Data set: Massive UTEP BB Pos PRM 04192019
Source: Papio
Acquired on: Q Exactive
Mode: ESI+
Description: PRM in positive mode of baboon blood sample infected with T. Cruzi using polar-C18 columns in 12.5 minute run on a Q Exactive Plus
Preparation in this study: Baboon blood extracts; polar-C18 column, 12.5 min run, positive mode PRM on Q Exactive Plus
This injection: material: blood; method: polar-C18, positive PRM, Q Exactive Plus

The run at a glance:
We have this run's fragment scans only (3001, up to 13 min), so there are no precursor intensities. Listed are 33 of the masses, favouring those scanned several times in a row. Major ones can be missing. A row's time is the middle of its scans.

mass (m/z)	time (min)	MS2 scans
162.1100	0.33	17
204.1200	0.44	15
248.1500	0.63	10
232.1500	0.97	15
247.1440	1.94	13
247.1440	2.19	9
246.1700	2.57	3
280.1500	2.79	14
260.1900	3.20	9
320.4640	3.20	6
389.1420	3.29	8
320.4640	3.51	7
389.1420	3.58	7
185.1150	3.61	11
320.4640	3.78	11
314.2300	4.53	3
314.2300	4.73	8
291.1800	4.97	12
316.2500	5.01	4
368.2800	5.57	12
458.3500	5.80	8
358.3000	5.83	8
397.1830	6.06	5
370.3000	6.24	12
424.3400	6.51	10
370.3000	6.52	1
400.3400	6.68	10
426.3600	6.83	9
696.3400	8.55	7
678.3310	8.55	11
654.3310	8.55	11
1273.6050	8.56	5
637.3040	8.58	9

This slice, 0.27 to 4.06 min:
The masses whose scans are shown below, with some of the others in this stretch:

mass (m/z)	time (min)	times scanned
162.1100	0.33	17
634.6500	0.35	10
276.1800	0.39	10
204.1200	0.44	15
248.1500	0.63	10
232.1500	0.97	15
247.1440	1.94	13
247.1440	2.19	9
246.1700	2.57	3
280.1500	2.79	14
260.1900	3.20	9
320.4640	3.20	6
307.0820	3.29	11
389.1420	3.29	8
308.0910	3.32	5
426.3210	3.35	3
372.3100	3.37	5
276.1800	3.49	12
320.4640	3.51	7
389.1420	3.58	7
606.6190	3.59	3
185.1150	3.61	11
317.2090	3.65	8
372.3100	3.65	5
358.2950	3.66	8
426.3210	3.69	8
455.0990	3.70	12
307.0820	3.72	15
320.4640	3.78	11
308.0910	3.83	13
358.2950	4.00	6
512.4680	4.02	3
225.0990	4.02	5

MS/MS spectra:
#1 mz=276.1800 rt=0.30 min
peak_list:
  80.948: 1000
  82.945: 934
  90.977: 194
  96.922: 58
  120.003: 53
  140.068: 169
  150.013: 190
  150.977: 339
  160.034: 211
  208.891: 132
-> Reads as inorganic or metal-containing ion. This scan alone may not settle the call. Confidence 0.78.

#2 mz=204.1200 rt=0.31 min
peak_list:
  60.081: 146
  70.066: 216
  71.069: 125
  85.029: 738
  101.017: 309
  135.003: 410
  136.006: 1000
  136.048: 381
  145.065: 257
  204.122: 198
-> Ion formula probably C9H18NO4+.

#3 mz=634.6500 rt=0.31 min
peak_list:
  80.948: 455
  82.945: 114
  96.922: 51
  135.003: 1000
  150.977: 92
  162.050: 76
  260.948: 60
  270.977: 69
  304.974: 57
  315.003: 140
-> Reads as inorganic or metal-containing ion. Confidence 0.80.

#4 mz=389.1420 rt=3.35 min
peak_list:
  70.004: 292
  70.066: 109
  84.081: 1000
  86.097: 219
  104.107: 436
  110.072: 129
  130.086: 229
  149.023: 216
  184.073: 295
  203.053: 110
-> By mass alone: 104.107 C5H14NO+, 86.097 C5H12N+, 84.081 C5H10N+, 70.066 C4H8N+. Often a marker: 104.107 (choline), 84.081 (lysine or pipecolate immonium); isomers are possible. No formula scored well. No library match.

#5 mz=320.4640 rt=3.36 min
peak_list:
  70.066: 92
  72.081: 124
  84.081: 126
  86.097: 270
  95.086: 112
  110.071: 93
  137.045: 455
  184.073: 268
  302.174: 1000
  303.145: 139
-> By mass alone: 95.086 C7H11+, 86.097 C5H12N+, 84.081 C5H10N+, 72.081 C4H10N+, 70.066 C4H8N+. No formula scored well. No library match.

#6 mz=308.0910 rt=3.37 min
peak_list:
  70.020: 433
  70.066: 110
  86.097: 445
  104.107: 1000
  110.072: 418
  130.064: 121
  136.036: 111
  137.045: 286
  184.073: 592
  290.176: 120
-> By mass alone: 104.107 C5H14NO+, 86.097 C5H12N+, 70.066 C4H8N+. Often a marker: 104.107 (choline); isomers are possible. Candidate ion formulas, none certain: C10H18N3O6S+, score 0.14. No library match.

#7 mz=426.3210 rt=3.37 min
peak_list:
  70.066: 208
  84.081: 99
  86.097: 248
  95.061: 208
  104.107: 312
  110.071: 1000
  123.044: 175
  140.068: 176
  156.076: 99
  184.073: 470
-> By mass alone: 104.107 C5H14NO+, 95.061 C5H7N2+, 86.097 C5H12N+, 84.081 C5H10N+, 70.066 C4H8N+. Often a marker: 104.107 (choline), 70.066 (proline immonium); isomers are possible. No formula scored well. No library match.

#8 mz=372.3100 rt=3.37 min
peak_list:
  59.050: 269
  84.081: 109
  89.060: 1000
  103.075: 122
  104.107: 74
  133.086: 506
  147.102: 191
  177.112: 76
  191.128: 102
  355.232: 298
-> Ion formula probably C21H42NO4+. Confidence 0.60.
Peak assignments: 59.050: C3H7O+ | 84.081: C5H10N+ | 103.075: C5H11O2+ | 104.107: C5H14NO+ | 147.102: C7H15O3+ | 191.128: C9H19O4+

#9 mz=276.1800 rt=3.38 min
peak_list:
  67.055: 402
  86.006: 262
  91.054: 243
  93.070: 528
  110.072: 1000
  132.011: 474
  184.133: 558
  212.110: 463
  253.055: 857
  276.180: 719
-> Ion C13H26NO5+, likely [M+H]+ of C13H25NO5; structure open. This scan alone may not settle the call. Confidence 0.90.
Peak assignments: 67.055: C5H7+ | 91.054: C7H7+ | 93.070: C7H9+ | 184.133: C10H18NO2+ (C3H8O3 lost) | 276.180: precursor

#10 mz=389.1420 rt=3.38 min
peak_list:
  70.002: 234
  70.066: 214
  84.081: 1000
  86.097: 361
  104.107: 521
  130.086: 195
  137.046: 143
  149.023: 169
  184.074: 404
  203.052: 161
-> By mass alone: 104.107 C5H14NO+, 86.097 C5H12N+, 84.081 C5H10N+, 70.066 C4H8N+. Often a marker: 104.107 (choline), 84.081 (lysine or pipecolate immonium), 70.066 (proline immonium); isomers are possible. No formula scored well. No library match.

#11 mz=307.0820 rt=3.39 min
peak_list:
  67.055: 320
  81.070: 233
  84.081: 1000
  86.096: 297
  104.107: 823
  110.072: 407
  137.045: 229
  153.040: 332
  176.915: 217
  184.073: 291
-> Ion formula probably C16H11N4O3+. The call may need more than this one scan.

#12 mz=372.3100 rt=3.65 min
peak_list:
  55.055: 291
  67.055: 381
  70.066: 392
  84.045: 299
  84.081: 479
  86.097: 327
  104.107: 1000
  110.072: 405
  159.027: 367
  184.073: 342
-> Candidate ion formulas, none certain: C21H42NO4+, score 0.72. If C21H42NO4+: assigned product ions: 104.107 C5H14NO+, 86.097 C5H12N+, 84.081 C5H10N+, 84.045 C4H6NO+, 70.066 C4H8N+, 67.055 C5H7+, 55.055 C4H7+. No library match.

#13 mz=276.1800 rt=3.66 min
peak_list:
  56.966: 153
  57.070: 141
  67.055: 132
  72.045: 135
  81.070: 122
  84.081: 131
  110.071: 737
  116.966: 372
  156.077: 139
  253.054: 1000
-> By mass alone: 84.081 C5H10N+, 81.070 C6H9+, 72.045 C3H6NO+, 67.055 C5H7+, 57.070 C4H9+. No formula scored well. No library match.

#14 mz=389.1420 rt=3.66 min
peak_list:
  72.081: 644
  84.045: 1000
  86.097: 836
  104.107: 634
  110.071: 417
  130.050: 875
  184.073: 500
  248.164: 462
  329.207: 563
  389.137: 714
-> By mass alone: 130.050 C5H8NO3+, 104.107 C5H14NO+, 86.097 C5H12N+, 84.045 C4H6NO+, 72.081 C4H10N+. Often a marker: 104.107 (choline), 84.045 (glutamate or glutamine fragment); isomers are possible. No formula scored well. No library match.

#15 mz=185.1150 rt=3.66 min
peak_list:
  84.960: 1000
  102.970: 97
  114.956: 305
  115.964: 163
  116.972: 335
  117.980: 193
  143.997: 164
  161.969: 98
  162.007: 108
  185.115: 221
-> Reads as inorganic or metal-containing ion. This scan alone may not settle the call. Confidence 0.78.

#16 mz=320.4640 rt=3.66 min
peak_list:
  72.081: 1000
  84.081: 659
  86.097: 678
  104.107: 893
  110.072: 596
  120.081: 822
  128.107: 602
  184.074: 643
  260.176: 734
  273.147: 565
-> By mass alone: 120.081 C8H10N+, 104.107 C5H14NO+, 86.097 C5H12N+, 84.081 C5H10N+, 72.081 C4H10N+. Often a marker: 120.081 (phenylalanine immonium), 104.107 (choline), 84.081 (lysine or pipecolate immonium); isomers are possible. No formula scored well. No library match.

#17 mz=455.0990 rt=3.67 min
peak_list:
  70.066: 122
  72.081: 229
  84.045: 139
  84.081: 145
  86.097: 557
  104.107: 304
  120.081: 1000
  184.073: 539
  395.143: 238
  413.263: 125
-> By mass alone: 104.107 C5H14NO+, 86.097 C5H12N+, 84.081 C5H10N+, 84.045 C4H6NO+, 72.081 C4H10N+, 70.066 C4H8N+. Often a marker: 104.107 (choline); isomers are possible. No formula scored well. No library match.

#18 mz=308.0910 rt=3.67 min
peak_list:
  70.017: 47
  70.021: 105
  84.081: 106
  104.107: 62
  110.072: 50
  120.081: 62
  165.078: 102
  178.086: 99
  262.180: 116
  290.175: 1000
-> By mass alone: 104.107 C5H14NO+, 84.081 C5H10N+. No formula scored well. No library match.

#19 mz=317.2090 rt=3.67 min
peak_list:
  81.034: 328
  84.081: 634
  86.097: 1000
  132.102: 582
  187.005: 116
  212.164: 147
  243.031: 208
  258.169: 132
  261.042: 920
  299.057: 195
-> By mass alone: 86.097 C5H12N+, 84.081 C5H10N+. Often a marker: 84.081 (lysine or pipecolate immonium); isomers are possible. No formula scored well. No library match.

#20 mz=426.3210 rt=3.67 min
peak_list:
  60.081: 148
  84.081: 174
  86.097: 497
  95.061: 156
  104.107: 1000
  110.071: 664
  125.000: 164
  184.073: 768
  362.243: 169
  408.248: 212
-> By mass alone: 104.107 C5H14NO+, 95.061 C5H7N2+, 86.097 C5H12N+, 84.081 C5H10N+, 60.081 C3H10N+. Often a marker: 104.107 (choline), 84.081 (lysine or pipecolate immonium); isomers are possible. No formula scored well. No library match.

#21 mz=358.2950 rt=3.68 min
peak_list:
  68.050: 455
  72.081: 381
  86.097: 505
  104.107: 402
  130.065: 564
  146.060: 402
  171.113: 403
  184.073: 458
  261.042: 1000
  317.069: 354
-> By mass alone: 104.107 C5H14NO+, 86.097 C5H12N+, 72.081 C4H10N+, 68.050 C4H6N+. Often a marker: 104.107 (choline); isomers are possible. No formula scored well. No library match.

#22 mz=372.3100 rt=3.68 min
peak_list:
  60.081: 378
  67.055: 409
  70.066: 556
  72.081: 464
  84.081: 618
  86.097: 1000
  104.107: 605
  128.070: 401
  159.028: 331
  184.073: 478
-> Candidate ion formulas, none certain: C21H42NO4+, score 0.83. If C21H42NO4+: fragment formulas: 128.070 C6H10NO2+, 104.107 C5H14NO+, 86.097 C5H12N+, 84.081 C5H10N+, 72.081 C4H10N+, 70.066 C4H8N+, 67.055 C5H7+, 60.081 C3H10N+. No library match.

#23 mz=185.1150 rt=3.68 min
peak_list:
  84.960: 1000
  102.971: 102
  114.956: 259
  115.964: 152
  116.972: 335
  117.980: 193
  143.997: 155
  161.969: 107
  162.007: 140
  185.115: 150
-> Reads as inorganic or metal-containing ion. This scan alone may not settle the call. Confidence 0.78.

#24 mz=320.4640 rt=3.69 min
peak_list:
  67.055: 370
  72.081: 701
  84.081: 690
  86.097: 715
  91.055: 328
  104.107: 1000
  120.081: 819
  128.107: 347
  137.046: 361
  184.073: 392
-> By mass alone: 104.107 C5H14NO+, 91.055 C7H7+, 86.097 C5H12N+, 84.081 C5H10N+, 72.081 C4H10N+, 67.055 C5H7+. Often a marker: 104.107 (choline), 91.055 (benzyl or tropylium), 84.081 (lysine or pipecolate immonium); isomers are possible. No formula scored well. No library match.

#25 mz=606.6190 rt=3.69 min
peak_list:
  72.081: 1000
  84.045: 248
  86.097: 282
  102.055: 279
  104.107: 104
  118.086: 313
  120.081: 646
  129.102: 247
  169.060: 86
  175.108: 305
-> Candidate ion formulas, none certain: C40H80NO2+, score 0.52. If C40H80NO2+: assigned ions: 120.081 C8H10N+, 118.086 C5H12NO2+, 104.107 C5H14NO+, 102.055 C4H8NO2+, 86.097 C5H12N+, 84.045 C4H6NO+, 72.081 C4H10N+. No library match.

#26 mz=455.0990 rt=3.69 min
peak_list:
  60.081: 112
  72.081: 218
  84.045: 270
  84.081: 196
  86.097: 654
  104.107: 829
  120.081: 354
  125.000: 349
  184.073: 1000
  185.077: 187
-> By mass alone: 104.107 C5H14NO+, 86.097 C5H12N+, 84.081 C5H10N+, 84.045 C4H6NO+, 72.081 C4H10N+, 60.081 C3H10N+. Often a marker: 104.107 (choline), 84.081 (lysine or pipecolate immonium), 84.045 (glutamate or glutamine fragment); isomers are possible. No formula scored well. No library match.

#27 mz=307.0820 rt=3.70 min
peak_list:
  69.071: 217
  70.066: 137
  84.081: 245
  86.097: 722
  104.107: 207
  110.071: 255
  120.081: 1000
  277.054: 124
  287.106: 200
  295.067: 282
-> By mass alone: 104.107 C5H14NO+, 86.097 C5H12N+, 84.081 C5H10N+, 70.066 C4H8N+, 69.071 C5H9+. Often a marker: 104.107 (choline), 84.081 (lysine or pipecolate immonium); isomers are possible. No formula scored well. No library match.

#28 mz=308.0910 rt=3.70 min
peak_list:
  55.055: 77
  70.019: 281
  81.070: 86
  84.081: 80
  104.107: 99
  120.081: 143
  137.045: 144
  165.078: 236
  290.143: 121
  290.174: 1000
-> By mass alone: 104.107 C5H14NO+, 84.081 C5H10N+, 81.070 C6H9+, 55.055 C4H7+. No formula scored well. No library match.

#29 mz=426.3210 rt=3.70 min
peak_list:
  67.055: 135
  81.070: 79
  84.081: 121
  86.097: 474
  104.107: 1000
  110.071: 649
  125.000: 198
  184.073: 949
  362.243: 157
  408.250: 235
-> By mass alone: 104.107 C5H14NO+, 86.097 C5H12N+, 84.081 C5H10N+, 81.070 C6H9+, 67.055 C5H7+. Often a marker: 104.107 (choline); isomers are possible. No formula scored well. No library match.

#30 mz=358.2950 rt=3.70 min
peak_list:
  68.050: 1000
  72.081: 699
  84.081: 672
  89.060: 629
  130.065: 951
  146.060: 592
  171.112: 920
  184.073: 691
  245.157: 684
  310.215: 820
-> By mass alone: 89.060 C4H9O2+, 84.081 C5H10N+, 72.081 C4H10N+, 68.050 C4H6N+. Often a marker: 89.060 (polyethylene glycol unit), 84.081 (lysine or pipecolate immonium); isomers are possible. No formula scored well. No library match.

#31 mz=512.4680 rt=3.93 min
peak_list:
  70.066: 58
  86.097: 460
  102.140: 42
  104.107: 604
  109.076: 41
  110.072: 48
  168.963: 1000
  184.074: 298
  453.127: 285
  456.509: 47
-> By mass alone: 104.107 C5H14NO+, 86.097 C5H12N+, 70.066 C4H8N+. Often a marker: 104.107 (choline); isomers are possible. No formula scored well. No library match.

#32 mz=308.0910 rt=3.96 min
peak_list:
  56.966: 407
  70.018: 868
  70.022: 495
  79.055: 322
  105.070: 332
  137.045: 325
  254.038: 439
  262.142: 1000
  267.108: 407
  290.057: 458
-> By mass alone: 79.055 C6H7+. No formula scored well. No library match.

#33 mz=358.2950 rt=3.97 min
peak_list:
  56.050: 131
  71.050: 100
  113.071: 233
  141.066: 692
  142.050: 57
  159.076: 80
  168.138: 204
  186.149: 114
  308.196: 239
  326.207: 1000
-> Ion formula probably C20H40NO4+. This scan alone may not settle the call. Much of the strong signal is not assigned to this ion.

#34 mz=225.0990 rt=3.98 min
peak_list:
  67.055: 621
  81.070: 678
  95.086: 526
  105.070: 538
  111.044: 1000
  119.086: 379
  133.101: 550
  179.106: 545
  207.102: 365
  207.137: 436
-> By mass alone: 105.070 C8H9+, 95.086 C7H11+, 81.070 C6H9+, 67.055 C5H7+. Candidate ion formulas, none certain: C9H13N4O3+, score 0.24. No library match.

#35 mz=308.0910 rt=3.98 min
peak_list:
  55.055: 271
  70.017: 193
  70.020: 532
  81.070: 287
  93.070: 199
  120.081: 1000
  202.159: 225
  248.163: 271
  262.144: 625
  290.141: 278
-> By mass alone: 93.070 C7H9+, 81.070 C6H9+, 55.055 C4H7+. No formula scored well. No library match.

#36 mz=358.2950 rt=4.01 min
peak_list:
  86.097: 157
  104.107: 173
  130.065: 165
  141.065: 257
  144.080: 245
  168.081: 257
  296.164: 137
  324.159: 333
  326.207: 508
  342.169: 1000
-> Ion formula probably C20H40NO4+. This scan alone may not settle the call. Much of the strong signal is not assigned to this ion.

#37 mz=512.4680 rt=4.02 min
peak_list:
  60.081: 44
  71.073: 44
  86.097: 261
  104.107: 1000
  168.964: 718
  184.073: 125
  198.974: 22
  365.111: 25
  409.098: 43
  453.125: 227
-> By mass alone: 104.107 C5H14NO+, 86.097 C5H12N+. Often a marker: 104.107 (choline); isomers are possible. No formula scored well. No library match.

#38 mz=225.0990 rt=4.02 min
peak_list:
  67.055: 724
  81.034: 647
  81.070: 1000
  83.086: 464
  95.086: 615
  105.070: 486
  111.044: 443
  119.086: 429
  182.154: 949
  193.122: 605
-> By mass alone: 105.070 C8H9+, 95.086 C7H11+, 83.086 C6H11+, 81.070 C6H9+, 67.055 C5H7+. No formula scored well. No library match.

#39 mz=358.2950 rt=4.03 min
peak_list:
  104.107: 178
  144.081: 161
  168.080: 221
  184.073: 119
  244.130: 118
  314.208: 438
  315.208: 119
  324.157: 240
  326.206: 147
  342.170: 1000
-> Ion formula probably C20H40NO4+. This scan alone may not settle the call. Much of the strong signal is not assigned to this ion.

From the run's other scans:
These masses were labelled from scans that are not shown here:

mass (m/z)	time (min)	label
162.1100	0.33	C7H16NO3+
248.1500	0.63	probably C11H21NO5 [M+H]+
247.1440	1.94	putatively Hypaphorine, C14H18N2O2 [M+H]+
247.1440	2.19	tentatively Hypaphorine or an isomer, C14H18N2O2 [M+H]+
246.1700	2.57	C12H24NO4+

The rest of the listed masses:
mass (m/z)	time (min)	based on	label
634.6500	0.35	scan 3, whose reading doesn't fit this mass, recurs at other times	unassigned (perhaps background, or a peak's tail)
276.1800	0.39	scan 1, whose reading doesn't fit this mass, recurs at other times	unassigned (perhaps background, or a peak's tail)
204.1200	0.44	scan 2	tentatively C9H18NO4+
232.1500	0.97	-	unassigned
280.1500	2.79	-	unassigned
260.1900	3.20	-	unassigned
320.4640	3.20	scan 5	unassigned
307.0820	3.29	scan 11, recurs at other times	tentatively C16H11N4O3+ (perhaps background, or a peak's tail)
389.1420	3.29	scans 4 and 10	unassigned
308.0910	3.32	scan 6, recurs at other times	unassigned (perhaps background, or a peak's tail)
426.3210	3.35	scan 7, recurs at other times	unassigned (perhaps background, or a peak's tail)
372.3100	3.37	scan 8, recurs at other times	tentatively C21H42NO4+ (perhaps background, or a peak's tail)
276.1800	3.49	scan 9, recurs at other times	probably C13H25NO5 [M+H]+ (perhaps background, or a peak's tail)
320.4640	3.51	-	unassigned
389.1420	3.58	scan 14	unassigned
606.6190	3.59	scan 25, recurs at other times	unassigned (perhaps background, or a peak's tail)
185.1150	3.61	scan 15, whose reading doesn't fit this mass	unassigned
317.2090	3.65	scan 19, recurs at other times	unassigned (perhaps background, or a peak's tail)
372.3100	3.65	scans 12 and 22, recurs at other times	unassigned (perhaps background, or a peak's tail)
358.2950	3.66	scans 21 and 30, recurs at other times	unassigned (perhaps background, or a peak's tail)
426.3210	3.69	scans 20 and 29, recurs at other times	unassigned (perhaps background, or a peak's tail)
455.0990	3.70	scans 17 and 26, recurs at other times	unassigned (perhaps background, or a peak's tail)
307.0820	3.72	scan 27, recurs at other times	unassigned (perhaps background, or a peak's tail)
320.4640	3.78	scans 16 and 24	unassigned
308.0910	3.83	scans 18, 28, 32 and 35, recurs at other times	unassigned (perhaps background, or a peak's tail)
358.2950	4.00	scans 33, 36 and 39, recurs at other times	tentatively C20H40NO4+ (the spectrum may be mixed) (perhaps background, or a peak's tail)
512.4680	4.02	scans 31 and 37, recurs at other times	unassigned (perhaps background, or a peak's tail)
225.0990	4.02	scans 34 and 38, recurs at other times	unassigned (perhaps background, or a peak's tail)